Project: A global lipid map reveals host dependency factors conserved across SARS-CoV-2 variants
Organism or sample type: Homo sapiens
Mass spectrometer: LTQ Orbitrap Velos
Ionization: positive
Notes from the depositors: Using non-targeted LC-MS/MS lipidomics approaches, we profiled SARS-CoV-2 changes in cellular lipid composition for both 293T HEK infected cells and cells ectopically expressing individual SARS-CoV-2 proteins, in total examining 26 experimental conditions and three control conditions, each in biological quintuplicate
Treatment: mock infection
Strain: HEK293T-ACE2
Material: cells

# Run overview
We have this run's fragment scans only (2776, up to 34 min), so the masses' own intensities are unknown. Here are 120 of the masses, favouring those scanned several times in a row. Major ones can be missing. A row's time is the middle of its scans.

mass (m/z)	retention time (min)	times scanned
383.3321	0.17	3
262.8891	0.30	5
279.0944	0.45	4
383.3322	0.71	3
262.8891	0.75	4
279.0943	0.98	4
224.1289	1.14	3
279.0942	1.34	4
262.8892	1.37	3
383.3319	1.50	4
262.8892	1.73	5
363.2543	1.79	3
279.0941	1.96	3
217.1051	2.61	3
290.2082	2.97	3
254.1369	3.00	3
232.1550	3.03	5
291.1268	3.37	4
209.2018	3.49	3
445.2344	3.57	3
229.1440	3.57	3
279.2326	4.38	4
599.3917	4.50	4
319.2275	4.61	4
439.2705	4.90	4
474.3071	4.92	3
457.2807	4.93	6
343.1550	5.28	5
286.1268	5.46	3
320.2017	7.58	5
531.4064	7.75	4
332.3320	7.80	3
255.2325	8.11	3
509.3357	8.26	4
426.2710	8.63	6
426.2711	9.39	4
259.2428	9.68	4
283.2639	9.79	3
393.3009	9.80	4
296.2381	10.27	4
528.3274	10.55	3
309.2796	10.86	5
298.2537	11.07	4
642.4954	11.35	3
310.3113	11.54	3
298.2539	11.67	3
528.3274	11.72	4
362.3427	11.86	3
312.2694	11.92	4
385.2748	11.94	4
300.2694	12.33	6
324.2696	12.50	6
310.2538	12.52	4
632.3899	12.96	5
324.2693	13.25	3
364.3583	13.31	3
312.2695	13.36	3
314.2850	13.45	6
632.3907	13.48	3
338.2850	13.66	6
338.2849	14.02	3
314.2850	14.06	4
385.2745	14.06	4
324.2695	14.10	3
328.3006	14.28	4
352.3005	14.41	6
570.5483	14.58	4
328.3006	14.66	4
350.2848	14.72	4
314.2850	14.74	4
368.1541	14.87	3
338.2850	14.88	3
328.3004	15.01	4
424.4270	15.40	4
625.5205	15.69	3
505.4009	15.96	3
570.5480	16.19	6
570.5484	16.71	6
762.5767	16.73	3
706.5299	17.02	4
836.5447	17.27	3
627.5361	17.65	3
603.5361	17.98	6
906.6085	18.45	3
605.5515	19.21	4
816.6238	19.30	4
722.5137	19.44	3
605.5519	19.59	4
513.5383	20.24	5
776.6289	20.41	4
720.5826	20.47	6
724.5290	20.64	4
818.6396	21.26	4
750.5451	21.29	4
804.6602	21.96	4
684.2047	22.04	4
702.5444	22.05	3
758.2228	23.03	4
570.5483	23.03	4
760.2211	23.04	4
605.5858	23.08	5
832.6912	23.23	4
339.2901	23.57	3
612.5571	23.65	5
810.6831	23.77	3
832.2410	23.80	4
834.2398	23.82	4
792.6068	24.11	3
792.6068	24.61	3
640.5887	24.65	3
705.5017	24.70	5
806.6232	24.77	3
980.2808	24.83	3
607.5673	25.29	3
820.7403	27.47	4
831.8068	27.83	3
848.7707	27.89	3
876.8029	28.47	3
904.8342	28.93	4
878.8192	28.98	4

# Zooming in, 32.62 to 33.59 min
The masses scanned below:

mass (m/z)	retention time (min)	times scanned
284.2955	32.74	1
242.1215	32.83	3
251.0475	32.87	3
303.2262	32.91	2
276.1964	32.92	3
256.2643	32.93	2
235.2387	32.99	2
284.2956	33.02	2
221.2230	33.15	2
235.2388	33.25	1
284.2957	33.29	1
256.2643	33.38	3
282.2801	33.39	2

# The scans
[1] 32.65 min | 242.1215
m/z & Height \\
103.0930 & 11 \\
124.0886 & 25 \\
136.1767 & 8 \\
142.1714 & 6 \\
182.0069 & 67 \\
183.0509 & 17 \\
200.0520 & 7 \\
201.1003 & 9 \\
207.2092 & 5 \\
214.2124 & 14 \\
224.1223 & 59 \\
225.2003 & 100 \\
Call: Ion formula probably C12H20NO2S+. A better scan would help confirm this. Much of the strong signal is not assigned to this ion.

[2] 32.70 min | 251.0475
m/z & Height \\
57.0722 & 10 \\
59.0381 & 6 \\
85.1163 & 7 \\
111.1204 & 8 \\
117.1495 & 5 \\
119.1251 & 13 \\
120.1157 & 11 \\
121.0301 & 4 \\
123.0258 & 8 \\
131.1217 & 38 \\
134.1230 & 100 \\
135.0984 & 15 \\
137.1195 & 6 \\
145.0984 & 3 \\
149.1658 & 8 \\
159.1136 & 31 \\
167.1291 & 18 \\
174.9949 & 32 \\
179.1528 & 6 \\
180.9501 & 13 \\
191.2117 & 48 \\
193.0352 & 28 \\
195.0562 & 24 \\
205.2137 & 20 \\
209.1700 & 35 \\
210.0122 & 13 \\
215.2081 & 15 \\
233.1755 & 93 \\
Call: No annotation.

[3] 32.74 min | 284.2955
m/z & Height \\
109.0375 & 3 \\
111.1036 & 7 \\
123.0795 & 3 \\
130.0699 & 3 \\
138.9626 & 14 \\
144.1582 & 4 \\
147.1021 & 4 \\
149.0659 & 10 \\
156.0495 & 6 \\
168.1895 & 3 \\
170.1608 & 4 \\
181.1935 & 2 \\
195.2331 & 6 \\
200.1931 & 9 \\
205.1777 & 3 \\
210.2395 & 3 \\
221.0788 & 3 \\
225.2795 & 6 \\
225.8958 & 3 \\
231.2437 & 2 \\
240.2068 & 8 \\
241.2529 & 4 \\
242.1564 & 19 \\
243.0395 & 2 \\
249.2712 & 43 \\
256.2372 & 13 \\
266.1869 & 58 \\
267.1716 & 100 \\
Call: Ion formula probably C18H38NO+. Much of the strong signal is not assigned to this ion.

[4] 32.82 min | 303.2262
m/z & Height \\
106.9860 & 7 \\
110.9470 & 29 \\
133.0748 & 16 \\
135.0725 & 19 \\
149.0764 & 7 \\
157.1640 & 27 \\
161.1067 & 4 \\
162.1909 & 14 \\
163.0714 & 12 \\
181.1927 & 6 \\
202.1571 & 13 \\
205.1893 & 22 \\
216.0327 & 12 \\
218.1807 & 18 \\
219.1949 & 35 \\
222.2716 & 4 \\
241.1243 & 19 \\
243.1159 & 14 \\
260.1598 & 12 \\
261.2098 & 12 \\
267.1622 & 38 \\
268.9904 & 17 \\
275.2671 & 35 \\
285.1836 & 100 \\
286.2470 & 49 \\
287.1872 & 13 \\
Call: Ion formula probably C13H32N2NaO4+. Another ion of the same compound would help confirm this. Much of the strong signal is not assigned to this ion.

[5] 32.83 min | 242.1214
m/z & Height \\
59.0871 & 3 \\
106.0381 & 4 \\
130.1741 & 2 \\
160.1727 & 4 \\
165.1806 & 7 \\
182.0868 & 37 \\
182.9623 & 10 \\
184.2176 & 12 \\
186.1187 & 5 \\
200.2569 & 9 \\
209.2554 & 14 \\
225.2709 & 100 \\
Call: Ion formula probably C12H20NO2S+. A better scan would help confirm this. Much of the strong signal is not assigned to this ion.

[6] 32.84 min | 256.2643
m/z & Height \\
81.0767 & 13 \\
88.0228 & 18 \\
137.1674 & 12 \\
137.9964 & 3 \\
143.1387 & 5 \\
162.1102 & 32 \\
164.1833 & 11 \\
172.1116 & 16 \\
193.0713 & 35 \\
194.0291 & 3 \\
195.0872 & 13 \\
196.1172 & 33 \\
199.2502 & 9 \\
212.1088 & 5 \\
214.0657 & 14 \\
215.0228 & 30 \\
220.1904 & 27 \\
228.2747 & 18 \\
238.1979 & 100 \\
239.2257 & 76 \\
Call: Ion formula probably C16H34NO+. A better scan would help confirm this. Much of the strong signal is not assigned to this ion.

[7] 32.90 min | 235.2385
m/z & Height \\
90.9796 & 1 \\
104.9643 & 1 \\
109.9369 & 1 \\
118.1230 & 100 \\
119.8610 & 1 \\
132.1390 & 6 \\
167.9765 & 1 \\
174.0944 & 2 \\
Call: Ion formula probably C12H31N2O2+.
Peak assignments: 132.1390 C7H18NO+; 118.1230 C6H16NO+

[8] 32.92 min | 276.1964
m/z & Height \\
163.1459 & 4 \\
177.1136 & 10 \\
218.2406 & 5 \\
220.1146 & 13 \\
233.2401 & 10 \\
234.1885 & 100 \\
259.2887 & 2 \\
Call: Ion formula probably C17H26NO2+. Much of the strong signal is not assigned to this ion.

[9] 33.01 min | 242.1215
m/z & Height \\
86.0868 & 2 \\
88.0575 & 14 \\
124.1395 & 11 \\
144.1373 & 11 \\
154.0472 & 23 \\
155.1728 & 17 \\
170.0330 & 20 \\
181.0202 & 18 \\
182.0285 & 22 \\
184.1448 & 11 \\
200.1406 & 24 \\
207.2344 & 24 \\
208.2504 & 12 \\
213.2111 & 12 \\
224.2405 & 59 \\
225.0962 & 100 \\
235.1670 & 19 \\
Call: Ion formula probably C12H20NO2S+. Much of the strong signal is not assigned to this ion.

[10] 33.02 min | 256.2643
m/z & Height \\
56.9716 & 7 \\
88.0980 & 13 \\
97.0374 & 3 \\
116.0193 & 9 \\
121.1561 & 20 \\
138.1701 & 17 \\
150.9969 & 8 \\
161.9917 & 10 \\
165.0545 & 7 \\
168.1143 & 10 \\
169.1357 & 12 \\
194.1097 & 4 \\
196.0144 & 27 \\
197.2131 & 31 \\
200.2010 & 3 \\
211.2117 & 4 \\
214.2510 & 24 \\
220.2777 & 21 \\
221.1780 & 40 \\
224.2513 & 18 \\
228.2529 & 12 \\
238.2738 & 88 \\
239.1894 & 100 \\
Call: Ion formula probably C16H34NO+. A better scan would help confirm this. Much of the strong signal is not assigned to this ion.

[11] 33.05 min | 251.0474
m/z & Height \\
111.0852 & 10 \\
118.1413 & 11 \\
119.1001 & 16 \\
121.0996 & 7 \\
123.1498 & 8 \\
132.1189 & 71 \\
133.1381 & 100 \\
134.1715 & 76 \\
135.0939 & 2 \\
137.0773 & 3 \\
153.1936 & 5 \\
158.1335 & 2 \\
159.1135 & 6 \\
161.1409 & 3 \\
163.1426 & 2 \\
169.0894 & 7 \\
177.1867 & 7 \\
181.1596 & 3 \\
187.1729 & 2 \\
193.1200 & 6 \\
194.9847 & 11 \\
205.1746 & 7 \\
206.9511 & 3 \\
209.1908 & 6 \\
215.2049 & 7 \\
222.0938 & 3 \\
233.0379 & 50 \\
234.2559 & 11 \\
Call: Mass differences fit H2O to 233.0379, C4H8 to 194.9847.

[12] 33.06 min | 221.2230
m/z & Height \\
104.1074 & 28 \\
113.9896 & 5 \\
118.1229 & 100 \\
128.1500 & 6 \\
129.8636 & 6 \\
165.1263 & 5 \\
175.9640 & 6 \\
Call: Small ions: 118.1229 C6H16NO+, 104.1074 C5H14NO+. Commonly read as 104.1074 (choline), though other structures fit.

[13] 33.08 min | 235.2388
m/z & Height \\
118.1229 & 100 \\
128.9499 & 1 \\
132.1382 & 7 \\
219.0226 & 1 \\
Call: Ion formula probably C12H31N2O2+.
Peak assignments: 132.1382 C7H18NO+; 118.1229 C6H16NO+

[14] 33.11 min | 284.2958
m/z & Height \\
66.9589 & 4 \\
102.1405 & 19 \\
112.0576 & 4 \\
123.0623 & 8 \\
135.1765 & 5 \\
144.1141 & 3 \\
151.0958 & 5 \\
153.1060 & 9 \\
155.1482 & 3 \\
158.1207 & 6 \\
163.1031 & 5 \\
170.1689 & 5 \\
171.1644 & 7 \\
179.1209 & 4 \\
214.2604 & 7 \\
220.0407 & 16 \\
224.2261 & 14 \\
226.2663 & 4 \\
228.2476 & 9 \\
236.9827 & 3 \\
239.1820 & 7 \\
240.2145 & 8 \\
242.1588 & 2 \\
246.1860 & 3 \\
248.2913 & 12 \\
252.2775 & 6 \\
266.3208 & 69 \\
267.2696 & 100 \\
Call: Ion formula probably C18H38NO+. Much of the strong signal is not assigned to this ion.

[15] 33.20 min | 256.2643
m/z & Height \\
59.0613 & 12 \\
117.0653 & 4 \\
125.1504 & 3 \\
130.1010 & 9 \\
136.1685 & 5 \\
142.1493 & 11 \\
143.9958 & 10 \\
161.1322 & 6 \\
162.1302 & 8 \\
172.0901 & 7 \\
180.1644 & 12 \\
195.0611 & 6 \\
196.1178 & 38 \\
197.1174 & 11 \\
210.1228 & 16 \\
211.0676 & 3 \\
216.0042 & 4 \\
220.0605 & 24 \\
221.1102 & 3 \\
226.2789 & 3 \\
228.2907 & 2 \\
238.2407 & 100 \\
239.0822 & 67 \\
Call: Ion formula probably C16H34NO+. A better scan would help confirm this. Much of the strong signal is not assigned to this ion.

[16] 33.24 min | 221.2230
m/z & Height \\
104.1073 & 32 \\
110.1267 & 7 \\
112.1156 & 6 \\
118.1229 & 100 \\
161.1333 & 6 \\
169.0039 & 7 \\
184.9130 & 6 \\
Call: Small ions: 118.1229 C6H16NO+, 104.1073 C5H14NO+. Commonly read as 104.1073 (choline), though other structures fit.

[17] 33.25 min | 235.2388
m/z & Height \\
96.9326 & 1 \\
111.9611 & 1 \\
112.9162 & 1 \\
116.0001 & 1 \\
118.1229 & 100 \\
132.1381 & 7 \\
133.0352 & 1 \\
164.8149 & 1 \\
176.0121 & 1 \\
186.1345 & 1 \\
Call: Ion formula probably C12H31N2O2+.
Peak assignments: 132.1381 C7H18NO+; 118.1229 C6H16NO+

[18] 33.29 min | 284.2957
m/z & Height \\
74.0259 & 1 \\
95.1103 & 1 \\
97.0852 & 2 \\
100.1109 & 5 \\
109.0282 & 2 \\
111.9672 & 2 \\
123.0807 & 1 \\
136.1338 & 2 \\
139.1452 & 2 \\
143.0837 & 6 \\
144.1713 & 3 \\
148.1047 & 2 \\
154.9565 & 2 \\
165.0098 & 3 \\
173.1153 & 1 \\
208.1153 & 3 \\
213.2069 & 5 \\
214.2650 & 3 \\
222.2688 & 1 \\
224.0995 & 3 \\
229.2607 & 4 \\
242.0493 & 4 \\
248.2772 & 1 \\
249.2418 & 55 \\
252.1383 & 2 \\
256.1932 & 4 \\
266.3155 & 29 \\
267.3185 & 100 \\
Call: Ion formula probably C18H38NO+. Much of the strong signal is not assigned to this ion.

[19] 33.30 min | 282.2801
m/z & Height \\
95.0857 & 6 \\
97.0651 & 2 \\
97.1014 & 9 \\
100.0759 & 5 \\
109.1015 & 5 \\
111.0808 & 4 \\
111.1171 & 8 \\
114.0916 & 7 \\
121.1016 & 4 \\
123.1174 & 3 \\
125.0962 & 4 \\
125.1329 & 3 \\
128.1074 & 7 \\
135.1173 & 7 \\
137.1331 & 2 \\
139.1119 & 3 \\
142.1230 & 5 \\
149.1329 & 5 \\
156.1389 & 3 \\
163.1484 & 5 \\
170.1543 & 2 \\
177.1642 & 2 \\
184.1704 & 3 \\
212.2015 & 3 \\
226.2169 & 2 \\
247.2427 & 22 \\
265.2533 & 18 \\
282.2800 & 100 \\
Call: A weak lead: FA 18:1 amide, C18H35NO, [M+H]+.
Peak assignments: 282.2800 C18H36NO+ (precursor); 265.2533 C18H33O+ (NH3 lost); 247.2427 C18H31+ (H2O + NH3 lost); 226.2169 C14H28NO+ (C4H8 lost); 212.2015 C13H26NO+ (C5H10 lost); 184.1704 C11H22NO+ (C7H14 lost); 170.1543 C10H20NO+; 156.1389 C9H18NO+; 149.1329 C11H17+; 142.1230 C8H16NO+; 139.1119 C9H15O+; 137.1331 C10H17+; 135.1173 C10H15+; 128.1074 C7H14NO+; 125.1329 C9H17+; 125.0962 C8H13O+; 123.1174 C9H15+; 121.1016 C9H13+; 114.0916 C6H12NO+; 111.1171 C8H15+; 111.0808 C7H11O+; 109.1015 C8H13+; 100.0759 C5H10NO+; 97.1014 C7H13+; 97.0651 C6H9O+; 95.0857 C7H11+

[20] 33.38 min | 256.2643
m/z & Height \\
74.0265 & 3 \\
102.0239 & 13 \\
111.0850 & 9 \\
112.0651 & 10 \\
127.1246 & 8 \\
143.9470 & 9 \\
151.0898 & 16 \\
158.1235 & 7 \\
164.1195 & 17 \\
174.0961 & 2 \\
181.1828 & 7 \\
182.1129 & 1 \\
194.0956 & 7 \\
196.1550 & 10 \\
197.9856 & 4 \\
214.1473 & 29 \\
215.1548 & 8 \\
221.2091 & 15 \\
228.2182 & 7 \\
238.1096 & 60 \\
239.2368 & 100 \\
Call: Ion formula probably C16H34NO+. Much of the strong signal is not assigned to this ion.

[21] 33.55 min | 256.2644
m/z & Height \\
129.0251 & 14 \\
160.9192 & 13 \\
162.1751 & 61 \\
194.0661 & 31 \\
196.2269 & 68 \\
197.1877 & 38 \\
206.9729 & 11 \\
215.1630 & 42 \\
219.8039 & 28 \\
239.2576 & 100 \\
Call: Ion formula probably C16H34NO+. A better scan would help confirm this. Much of the strong signal is not assigned to this ion.

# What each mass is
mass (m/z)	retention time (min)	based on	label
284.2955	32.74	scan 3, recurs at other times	tentatively C18H38NO+ (the spectrum may be mixed) (perhaps background, or a peak's tail)
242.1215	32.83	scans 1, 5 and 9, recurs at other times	tentatively C12H20NO2S+ (the spectrum may be mixed) (perhaps background, or a peak's tail)
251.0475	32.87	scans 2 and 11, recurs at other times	no label (perhaps background, or a peak's tail)
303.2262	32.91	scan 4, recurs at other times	tentatively C13H32N2NaO4+ (the spectrum may be mixed) (perhaps background, or a peak's tail)
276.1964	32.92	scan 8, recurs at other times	tentatively C17H26NO2+ (the spectrum may be mixed) (perhaps background, or a peak's tail)
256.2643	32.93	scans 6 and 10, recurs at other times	tentatively C16H34NO+ (the spectrum may be mixed) (perhaps background, or a peak's tail)
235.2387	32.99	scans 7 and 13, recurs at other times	tentatively C12H31N2O2+ (perhaps background, or a peak's tail)
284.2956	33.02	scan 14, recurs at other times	tentatively C18H38NO+ (the spectrum may be mixed) (perhaps background, or a peak's tail)
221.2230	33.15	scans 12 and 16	no label
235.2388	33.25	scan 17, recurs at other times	tentatively C12H31N2O2+ (perhaps background, or a peak's tail)
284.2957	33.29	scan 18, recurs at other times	tentatively C18H38NO+ (the spectrum may be mixed) (perhaps background, or a peak's tail)
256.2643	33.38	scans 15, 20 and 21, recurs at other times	tentatively C16H34NO+ (the spectrum may be mixed) (perhaps background, or a peak's tail)
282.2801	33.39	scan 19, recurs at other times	tentatively FA 18:1 amide, C18H35NO [M+H]+, usually a lab contaminant (perhaps background, or a peak's tail)